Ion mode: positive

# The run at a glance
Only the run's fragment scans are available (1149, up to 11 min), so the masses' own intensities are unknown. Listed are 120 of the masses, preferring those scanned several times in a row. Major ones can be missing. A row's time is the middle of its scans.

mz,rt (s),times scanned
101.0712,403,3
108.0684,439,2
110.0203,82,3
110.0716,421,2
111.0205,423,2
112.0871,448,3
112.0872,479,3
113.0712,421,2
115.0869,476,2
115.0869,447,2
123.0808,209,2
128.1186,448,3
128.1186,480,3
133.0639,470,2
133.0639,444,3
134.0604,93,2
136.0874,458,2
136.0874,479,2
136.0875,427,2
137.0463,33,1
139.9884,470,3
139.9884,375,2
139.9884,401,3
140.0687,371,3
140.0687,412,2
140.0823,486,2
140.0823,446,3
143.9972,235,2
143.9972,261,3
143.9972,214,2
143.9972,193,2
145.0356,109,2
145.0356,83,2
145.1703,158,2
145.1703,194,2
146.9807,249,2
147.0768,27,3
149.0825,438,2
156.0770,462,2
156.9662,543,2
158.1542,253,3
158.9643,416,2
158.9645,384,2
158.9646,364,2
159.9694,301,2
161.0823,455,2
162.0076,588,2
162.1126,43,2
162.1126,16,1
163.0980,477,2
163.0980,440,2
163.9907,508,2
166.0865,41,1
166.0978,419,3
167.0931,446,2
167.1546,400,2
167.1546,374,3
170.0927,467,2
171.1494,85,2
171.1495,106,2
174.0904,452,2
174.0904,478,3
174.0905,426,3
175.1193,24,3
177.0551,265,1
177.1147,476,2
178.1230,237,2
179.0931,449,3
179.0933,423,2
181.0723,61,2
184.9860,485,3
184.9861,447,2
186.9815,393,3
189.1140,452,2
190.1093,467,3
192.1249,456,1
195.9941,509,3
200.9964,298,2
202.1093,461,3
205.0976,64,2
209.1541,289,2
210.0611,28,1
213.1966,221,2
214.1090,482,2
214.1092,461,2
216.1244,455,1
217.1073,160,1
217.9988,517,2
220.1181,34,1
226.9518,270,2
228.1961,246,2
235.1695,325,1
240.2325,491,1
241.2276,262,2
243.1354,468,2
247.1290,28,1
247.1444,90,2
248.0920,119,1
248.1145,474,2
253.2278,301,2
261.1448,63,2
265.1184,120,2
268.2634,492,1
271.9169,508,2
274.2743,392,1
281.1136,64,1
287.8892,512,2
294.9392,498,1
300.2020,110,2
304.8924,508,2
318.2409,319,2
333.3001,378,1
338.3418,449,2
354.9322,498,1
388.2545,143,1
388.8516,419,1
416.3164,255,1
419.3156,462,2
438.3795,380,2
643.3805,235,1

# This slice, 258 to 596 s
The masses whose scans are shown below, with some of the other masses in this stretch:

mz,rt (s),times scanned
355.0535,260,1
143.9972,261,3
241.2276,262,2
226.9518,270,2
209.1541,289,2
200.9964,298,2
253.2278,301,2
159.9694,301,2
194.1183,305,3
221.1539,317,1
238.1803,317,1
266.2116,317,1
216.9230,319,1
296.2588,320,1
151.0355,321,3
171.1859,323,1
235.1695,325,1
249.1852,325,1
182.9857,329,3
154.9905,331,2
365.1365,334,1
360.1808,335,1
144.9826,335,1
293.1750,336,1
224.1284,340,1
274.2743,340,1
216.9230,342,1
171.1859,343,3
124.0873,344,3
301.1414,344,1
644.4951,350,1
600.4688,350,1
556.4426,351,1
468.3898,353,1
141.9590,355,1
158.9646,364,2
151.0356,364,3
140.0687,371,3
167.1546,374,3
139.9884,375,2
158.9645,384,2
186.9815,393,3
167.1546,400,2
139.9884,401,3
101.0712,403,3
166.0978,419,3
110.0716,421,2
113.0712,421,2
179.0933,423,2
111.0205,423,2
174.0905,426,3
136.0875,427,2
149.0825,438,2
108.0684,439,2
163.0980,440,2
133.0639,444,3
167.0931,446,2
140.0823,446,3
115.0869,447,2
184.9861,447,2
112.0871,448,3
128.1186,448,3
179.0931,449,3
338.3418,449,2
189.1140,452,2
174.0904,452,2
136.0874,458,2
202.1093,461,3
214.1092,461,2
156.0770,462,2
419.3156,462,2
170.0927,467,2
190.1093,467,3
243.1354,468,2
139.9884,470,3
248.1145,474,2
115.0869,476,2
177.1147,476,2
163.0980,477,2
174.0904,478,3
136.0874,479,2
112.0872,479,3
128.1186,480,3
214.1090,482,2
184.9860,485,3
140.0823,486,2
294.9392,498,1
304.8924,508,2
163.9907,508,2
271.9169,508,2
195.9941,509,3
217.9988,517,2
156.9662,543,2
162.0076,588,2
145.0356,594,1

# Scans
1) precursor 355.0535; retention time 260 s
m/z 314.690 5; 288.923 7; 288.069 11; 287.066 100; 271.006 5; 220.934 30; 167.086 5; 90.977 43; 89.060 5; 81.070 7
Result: Small ions: 89.060 C4H9O2+, 81.070 C6H9+.

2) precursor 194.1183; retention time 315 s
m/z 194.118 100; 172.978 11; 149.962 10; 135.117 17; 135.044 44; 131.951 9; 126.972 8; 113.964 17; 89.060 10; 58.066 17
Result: Ion formula probably C11H16NO2+.
Peak assignments: 194.118: C11H16NO2+ precursor; 135.117: C10H15+ loss of CHNO2; 135.044: C8H7O2+ loss of C3H9N; 58.066: C3H8N+

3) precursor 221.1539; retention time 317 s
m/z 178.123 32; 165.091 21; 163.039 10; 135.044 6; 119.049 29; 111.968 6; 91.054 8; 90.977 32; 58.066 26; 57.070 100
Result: [M+H]+ of C14H20O2, probably 2,6-Di-tert-butyl-1,4-benzoquinone, CC(C)(C)C1=CC(=O)C=C(C(C)(C)C)C1=O.
Peak assignments: 165.091: C10H13O2+ (piece *C1=CC(=O)C=C(C(C)(C)C)C1=O); 135.044: C8H7O2+ loss of C6H14; 119.049: C8H7O+; 91.054: C7H7+; 57.070: C4H9+ (piece *C(C)(C)C)
Ranked candidates for C14H20O2 [M+H]+: 2,6-Di-tert-butyl-1,4-benzoquinone, CC(C)(C)C1=CC(=O)C=C(C(C)(C)C)C1=O, p=82%; CC(C)(C)C1=CC(=O)C(C(C)(C)C)=CC1=O, p=7%; something else, p=11%

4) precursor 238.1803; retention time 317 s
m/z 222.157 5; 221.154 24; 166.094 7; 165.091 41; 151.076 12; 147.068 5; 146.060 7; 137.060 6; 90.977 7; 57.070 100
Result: Comes out with scan 3, and together they fit one molecule, C14H20O2, as [M+H]+ there and [M+NH4]+ here. Tentatively 2,6-Di-tert-butyl-1,4-benzoquinone, CC(C)(C)C1=CC(=O)C=C(C(C)(C)C)C1=O (C14H20O2, [M+NH4]+).
Peak assignments: 221.154: C14H21O2+ loss of NH3; 165.091: C10H13O2+ loss of C4H11N; 151.076: C9H11O2+ loss of C5H13N; 137.060: C8H9O2+; 57.070: C4H9+
Ranked candidates for C14H20O2 [M+NH4]+: 2,6-Di-tert-butyl-1,4-benzoquinone, CC(C)(C)C1=CC(=O)C=C(C(C)(C)C)C1=O, p=62%; CC(C)(C)C1=CC(=O)C(C(C)(C)C)=CC1=O, p=12%; something else, p=26%

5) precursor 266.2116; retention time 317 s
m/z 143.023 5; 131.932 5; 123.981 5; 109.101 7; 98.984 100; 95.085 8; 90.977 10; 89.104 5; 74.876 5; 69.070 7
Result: Ion formula probably C16H28NO2+. Another ion of the same compound would help confirm this. Much of the strong signal is not assigned to this ion.

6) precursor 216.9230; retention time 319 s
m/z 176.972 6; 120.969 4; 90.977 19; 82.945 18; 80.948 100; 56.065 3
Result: Likely salt cluster ion: C2O2ClF3Na3+.

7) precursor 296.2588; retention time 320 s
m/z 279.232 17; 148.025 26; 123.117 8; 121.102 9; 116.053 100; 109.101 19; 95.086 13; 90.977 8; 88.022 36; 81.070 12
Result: Ion formula probably C18H34NO2+. Much of the strong signal is not assigned to this ion.

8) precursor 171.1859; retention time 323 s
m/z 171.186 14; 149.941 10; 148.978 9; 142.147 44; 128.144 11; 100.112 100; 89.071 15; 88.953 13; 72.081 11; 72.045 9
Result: C10H23N2+; most likely C10H22N2 as [M+H]+. No structure assigned.
Peak assignments: 171.186: C10H23N2+ precursor; 128.144: C8H18N+ loss of C2H5N; 100.112: C6H14N+ loss of C4H9N; 72.081: C4H10N+ loss of C6H13N
Ranked candidates for C10H22N2 [M+H]+: N,N,N',N'-tetraethylethene-1,2-diamine, CCN(C=CN(CC)CC)CC, p=17%; something else, p=83%

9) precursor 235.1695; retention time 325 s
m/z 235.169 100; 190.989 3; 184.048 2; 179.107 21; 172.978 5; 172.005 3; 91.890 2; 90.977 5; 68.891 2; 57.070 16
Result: [M+H]+ of C15H22O2, probably 3,5-Ditert-butyl-4-hydroxybenzaldehyde, CC(C)(C)c1cc(C=O)cc(C(C)(C)C)c1O.
Peak assignments: 235.169: C15H23O2+ precursor; 179.107: C11H15O2+ (piece *c1cc(C=O)cc(C(C)(C)C)c1O); 57.070: C4H9+ (piece *C(C)(C)C)
Ranked candidates for C15H22O2 [M+H]+: 3,5-Ditert-butyl-4-hydroxybenzaldehyde, CC(C)(C)c1cc(C=O)cc(C(C)(C)C)c1O, p=82%; 3,5-Di-tert-butylsalicylaldehyde, CC(C)(C)c1cc(C=O)c(O)c(C(C)(C)C)c1, p=8%; something else, p=10%

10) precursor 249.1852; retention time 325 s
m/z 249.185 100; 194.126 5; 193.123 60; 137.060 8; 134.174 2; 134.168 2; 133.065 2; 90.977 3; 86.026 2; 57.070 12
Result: [M+H]+ of C16H24O2, probably 3',5'-Bis(tert-butyl)-4'-hydroxyacetophenone, CC(=O)c1cc(C(C)(C)C)c(O)c(C(C)(C)C)c1.
Peak assignments: 249.185: C16H25O2+ precursor; 193.123: C12H17O2+ (piece *c1cc(C(C)=O)cc(C(C)(C)C)c1O); 137.060: C8H9O2+; 57.070: C4H9+ (piece *C(C)(C)C)
Ranked candidates for C16H24O2 [M+H]+: 3',5'-Bis(tert-butyl)-4'-hydroxyacetophenone, CC(=O)c1cc(C(C)(C)C)c(O)c(C(C)(C)C)c1, p=75%; 1-(3,5-ditert-butyl-2-hydroxyphenyl)ethanone, CC(=O)c1cc(C(C)(C)C)cc(C(C)(C)C)c1O, p=3%; 7-tert-butyl-2,2,8-trimethyl-3,4-dihydrochromen-6-ol, Cc1c2c(cc(O)c1C(C)(C)C)CCC(C)(C)O2, p=3%; something else, p=19%

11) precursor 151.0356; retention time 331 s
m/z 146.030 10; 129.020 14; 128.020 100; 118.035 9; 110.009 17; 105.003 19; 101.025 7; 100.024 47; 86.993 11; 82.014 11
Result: Likely magnesium adduct ion: MgC5H7N2O2+.

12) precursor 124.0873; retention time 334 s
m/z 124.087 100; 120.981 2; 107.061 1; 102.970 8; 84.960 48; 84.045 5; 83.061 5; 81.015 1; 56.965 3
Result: Ion formula probably C6H10N3+. The call may need more than this one scan.

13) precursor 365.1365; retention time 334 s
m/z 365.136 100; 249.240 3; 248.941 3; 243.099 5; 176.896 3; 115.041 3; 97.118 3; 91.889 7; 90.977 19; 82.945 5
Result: Composition C20H22NaO5+; not identified further. Another ion of the same compound would help confirm this.

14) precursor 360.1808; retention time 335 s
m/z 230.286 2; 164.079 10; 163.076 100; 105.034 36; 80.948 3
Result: Tentatively Di(propylene glycol) dibenzoate, CC(COCC(C)OC(=O)c1ccccc1)OC(=O)c1ccccc1 (C20H22O5, [M+NH4]+). Likely class: Benzene and substituted derivatives.
Peak assignments: 163.076: C10H11O2+; 105.034: C7H5O+
Ranked candidates for C20H22O5 [M+NH4]+: Di(propylene glycol) dibenzoate, CC(COCC(C)OC(=O)c1ccccc1)OC(=O)c1ccccc1, p=63%; 2-(2-benzoyloxypropoxy)propyl benzoate, CC(COC(=O)c1ccccc1)OCC(C)OC(=O)c1ccccc1, p=14%; 2-(1-benzoyloxypropan-2-yloxy)propyl benzoate, CC(COC(=O)c1ccccc1)OC(C)COC(=O)c1ccccc1, p=6%; 3-(3-benzoyloxypropoxy)propyl benzoate, O=C(OCCCOCCCOC(=O)c1ccccc1)c1ccccc1, p=4%; something else, p=13%

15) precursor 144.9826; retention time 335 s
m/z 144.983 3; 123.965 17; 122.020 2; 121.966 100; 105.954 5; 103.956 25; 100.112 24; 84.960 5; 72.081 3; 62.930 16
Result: Reads as inorganic or metal-containing ion.

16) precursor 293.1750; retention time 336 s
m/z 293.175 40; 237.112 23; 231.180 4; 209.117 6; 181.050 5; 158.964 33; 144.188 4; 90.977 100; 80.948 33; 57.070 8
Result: Ion formula probably C17H25O4+. The call may need more than this one scan. Much of the strong signal is not assigned to this ion.

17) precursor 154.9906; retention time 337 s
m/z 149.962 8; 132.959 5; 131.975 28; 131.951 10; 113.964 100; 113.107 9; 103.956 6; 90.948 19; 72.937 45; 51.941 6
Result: Reads as inorganic or metal-containing ion.

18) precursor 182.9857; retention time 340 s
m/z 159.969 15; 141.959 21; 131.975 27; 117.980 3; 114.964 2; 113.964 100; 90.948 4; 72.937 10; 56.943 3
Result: Reads as inorganic or metal-containing ion.

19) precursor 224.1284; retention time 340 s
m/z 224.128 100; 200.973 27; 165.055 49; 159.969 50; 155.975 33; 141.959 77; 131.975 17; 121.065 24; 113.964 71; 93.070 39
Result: Composition C12H18NO3+; not identified further. A better scan would help confirm this. Much of the strong signal is not assigned to this ion.

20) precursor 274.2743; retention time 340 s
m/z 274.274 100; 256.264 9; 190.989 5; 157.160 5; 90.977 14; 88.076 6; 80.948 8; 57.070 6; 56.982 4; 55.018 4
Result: Composition C16H36NO2+; not identified further.

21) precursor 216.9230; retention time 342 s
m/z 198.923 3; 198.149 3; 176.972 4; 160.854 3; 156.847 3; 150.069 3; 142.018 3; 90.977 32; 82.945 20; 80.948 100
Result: Likely salt cluster ion: C2O2ClF3Na3+.

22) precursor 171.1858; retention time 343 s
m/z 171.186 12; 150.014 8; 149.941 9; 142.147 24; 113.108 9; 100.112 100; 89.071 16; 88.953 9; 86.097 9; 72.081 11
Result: C10H23N2+; most likely C10H22N2 as [M+H]+. No structure assigned.
Peak assignments: 171.186: C10H23N2+ precursor; 113.108: C6H13N2+ loss of C4H10; 100.112: C6H14N+ loss of C4H9N; 86.097: C5H12N+ loss of C5H11N; 72.081: C4H10N+ loss of C6H13N
Ranked candidates for C10H22N2 [M+H]+: N,N,N',N'-tetraethylethene-1,2-diamine, CCN(C=CN(CC)CC)CC, p=17%; something else, p=83%

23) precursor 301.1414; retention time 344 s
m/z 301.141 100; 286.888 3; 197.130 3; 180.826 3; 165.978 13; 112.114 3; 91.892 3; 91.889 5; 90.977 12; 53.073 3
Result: Ion formula probably C16H22NaO4+. A better scan would help confirm this.

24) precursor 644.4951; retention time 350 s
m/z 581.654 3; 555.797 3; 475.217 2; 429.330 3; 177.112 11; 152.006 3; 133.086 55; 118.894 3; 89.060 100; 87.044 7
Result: C32H70NO11+; most likely C32H66O11 as [M+NH4]+. No structure assigned.
Peak assignments: 177.112: C8H17O4+; 133.086: C6H13O3+; 89.060: C4H9O2+; 87.044: C4H7O2+
Ranked candidates for C32H66O11 [M+NH4]+: CCCCCCCCCCCCOCCOCCOCCOCCOCCOCCOCCOCCOCCOCCO, p=37%; CC(C)CC(C)CC(CC(C)C)OCCOCCOCCOCCOCCOCCOCCOCCOCCOCCO, p=6%; CCCCCCCCCCC(C)OCCOCCOCCOCCOCCOCCOCCOCCOCCOCCO (in silico), p=4%; something else, p=53%

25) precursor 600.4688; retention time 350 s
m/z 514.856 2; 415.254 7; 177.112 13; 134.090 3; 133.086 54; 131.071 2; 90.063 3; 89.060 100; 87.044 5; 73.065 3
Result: [M+NH4]+ of C30H62O10; probably Polidocanol, CCCCCCCCCCCCOCCOCCOCCOCCOCCOCCOCCOCCOCCO or a near isomer. Likely class: Organooxygen compounds.
Peak assignments: 415.254: C18H39O10+; 177.112: C8H17O4+; 133.086: C6H13O3+; 89.060: C4H9O2+; 87.044: C4H7O2+

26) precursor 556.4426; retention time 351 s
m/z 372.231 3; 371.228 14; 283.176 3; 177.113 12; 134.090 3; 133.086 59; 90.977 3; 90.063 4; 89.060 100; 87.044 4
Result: [M+NH4]+ of C28H58O9; probably Octaethylene glycol monododecyl ether, CCCCCCCCCCCCOCCOCCOCCOCCOCCOCCOCCOCCO or a near isomer. Likely class: Organooxygen compounds.
Peak assignments: 371.228: C16H35O9+; 177.113: C8H17O4+; 133.086: C6H13O3+; 89.060: C4H9O2+

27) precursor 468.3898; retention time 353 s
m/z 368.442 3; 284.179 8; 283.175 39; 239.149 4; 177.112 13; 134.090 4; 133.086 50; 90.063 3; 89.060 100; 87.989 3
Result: C24H54NO7+; most likely C24H50O7 as [M+NH4]+. No structure assigned. Likely class: Organooxygen compounds.
Peak assignments: 283.175: C12H27O7+
Ranked candidates for C24H50O7 [M+NH4]+: Hexaethylene glycol monododecyl ether, CCCCCCCCCCCCOCCOCCOCCOCCOCCOCCO, p=15%; CCCCCCCCCCC(C)OCCOCCOCCOCCOCCOCCO (in silico), p=5%; CCCCCCCC(CCCC)OCCOCCOCCOCCOCCOCCO, p=4%; something else, p=76%

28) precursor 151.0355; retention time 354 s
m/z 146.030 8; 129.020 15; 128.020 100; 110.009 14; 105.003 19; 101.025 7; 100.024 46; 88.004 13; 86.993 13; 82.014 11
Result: Likely magnesium adduct ion: MgC5H7N2O2+.

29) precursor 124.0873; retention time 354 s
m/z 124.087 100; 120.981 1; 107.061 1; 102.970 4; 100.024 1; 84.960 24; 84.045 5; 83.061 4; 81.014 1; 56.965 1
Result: Ion formula probably C6H10N3+. The call may need more than this one scan.

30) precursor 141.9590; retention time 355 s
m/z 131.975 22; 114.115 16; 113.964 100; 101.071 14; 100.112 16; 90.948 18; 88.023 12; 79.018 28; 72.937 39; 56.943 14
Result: Reads as inorganic or metal-containing ion.

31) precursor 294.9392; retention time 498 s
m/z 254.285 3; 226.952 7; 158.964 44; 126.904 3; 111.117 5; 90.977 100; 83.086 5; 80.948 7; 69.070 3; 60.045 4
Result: Reads as salt cluster ion.

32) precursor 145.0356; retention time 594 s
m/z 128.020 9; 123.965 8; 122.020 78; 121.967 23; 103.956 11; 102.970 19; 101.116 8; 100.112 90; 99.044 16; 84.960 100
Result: Small ions: 99.044 C5H7O2+.

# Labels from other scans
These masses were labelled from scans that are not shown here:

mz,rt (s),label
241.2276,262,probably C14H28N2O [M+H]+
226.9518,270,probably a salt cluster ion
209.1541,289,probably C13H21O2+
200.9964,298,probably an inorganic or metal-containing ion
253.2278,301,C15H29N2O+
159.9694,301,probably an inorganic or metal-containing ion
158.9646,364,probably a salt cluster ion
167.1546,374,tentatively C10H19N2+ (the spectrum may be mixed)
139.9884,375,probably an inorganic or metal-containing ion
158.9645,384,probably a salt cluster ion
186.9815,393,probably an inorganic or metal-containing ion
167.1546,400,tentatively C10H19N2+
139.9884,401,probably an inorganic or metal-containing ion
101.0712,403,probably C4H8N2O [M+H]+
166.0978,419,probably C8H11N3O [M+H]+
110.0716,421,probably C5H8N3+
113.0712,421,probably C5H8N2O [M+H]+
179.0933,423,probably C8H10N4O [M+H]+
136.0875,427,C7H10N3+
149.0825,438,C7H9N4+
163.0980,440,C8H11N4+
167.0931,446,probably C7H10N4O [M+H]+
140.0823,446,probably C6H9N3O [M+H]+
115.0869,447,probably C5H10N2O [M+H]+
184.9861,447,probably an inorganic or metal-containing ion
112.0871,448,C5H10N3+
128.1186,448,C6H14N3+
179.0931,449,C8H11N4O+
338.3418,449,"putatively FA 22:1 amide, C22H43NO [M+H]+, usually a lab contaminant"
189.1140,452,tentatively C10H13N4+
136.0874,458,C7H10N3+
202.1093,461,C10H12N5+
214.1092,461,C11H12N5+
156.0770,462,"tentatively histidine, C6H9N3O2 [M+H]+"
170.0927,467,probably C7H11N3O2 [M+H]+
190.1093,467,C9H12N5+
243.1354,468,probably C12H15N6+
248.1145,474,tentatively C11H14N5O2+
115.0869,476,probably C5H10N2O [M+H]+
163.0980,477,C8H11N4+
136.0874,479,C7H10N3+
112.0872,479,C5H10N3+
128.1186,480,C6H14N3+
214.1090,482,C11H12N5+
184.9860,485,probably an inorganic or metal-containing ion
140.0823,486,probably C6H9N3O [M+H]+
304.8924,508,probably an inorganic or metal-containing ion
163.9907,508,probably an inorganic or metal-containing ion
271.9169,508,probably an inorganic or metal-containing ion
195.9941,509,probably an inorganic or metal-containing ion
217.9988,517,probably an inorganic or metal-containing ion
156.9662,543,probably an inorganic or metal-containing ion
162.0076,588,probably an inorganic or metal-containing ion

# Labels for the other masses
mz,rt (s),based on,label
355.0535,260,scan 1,unlabelled
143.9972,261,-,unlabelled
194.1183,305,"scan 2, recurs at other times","tentatively C11H16NO2+ (perhaps background, or a peak's tail)"
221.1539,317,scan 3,"likely 2,6-Di-tert-butyl-1,4-benzoquinone, C14H20O2 [M+H]+, usually a lab contaminant"
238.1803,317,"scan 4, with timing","probably [M+NH4]+ of the molecule that gives 221.1539 (likely 2,6-Di-tert-butyl-1,4-benzoquinone), usually a lab contaminant"
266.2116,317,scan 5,tentatively C16H28NO2+ (the spectrum may be mixed)
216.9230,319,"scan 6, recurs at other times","probably a salt cluster ion (perhaps background, or a peak's tail)"
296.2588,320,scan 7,tentatively C18H34NO2+ (the spectrum may be mixed)
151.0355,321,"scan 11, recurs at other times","probably a magnesium adduct ion (perhaps background, or a peak's tail)"
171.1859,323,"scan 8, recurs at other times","probably C10H22N2 [M+H]+ (perhaps background, or a peak's tail)"
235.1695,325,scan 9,"likely 3,5-Ditert-butyl-4-hydroxybenzaldehyde, C15H22O2 [M+H]+, usually a lab contaminant"
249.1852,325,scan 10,"likely 3',5'-Bis(tert-butyl)-4'-hydroxyacetophenone, C16H24O2 [M+H]+, usually a lab contaminant"
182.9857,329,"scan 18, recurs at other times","probably an inorganic or metal-containing ion (perhaps background, or a peak's tail)"
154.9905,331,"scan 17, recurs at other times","probably an inorganic or metal-containing ion (perhaps background, or a peak's tail)"
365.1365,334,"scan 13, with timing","probably [M+Na]+ of the molecule that gives 360.1808 (tentatively Di(propylene glycol) dibenzoate), usually a lab contaminant"
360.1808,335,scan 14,"tentatively Di(propylene glycol) dibenzoate, C20H22O5 [M+NH4]+, usually a lab contaminant"
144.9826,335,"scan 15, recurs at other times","probably an inorganic or metal-containing ion (perhaps background, or a peak's tail)"
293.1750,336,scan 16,tentatively C17H25O4+ (the spectrum may be mixed)
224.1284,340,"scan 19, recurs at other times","probably C12H18NO3+ (the spectrum may be mixed) (perhaps background, or a peak's tail)"
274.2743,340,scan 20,probably C16H36NO2+
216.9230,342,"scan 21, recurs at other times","probably a salt cluster ion (perhaps background, or a peak's tail)"
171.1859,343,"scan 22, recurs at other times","probably C10H22N2 [M+H]+ (perhaps background, or a peak's tail)"
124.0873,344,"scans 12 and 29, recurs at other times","tentatively C6H10N3+ (perhaps background, or a peak's tail)"
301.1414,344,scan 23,tentatively C16H22NaO4+
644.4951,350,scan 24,"probably C32H66O11 [M+NH4]+, in a PEG-type series, so probably a contaminant"
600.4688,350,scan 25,"likely Polidocanol or an isomer, C30H62O10 [M+NH4]+, usually a lab contaminant"
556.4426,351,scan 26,"likely Octaethylene glycol monododecyl ether or an isomer, C28H58O9 [M+NH4]+, usually a lab contaminant"
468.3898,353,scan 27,"probably C24H50O7 [M+NH4]+, in a PEG-type series, so probably a contaminant"
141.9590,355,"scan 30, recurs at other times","probably an inorganic or metal-containing ion (perhaps background, or a peak's tail)"
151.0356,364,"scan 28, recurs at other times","probably a magnesium adduct ion (perhaps background, or a peak's tail)"
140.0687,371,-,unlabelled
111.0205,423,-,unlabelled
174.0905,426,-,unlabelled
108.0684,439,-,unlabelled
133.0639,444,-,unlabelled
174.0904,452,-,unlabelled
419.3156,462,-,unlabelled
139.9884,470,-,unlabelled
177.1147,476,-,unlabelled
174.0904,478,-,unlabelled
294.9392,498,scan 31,probably a salt cluster ion
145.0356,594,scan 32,unlabelled

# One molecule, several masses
- At 317 s, 2 masses probably come from one molecule, likely 2,6-Di-tert-butyl-1,4-benzoquinone (C14H20O2), usually a lab contaminant: 221.1539 [M+H]+ and 238.1803 [M+NH4]+.
- At 335 s, 2 masses probably come from one molecule, tentatively Di(propylene glycol) dibenzoate (C20H22O5), usually a lab contaminant: 360.1808 [M+NH4]+ and 365.1365 [M+Na]+.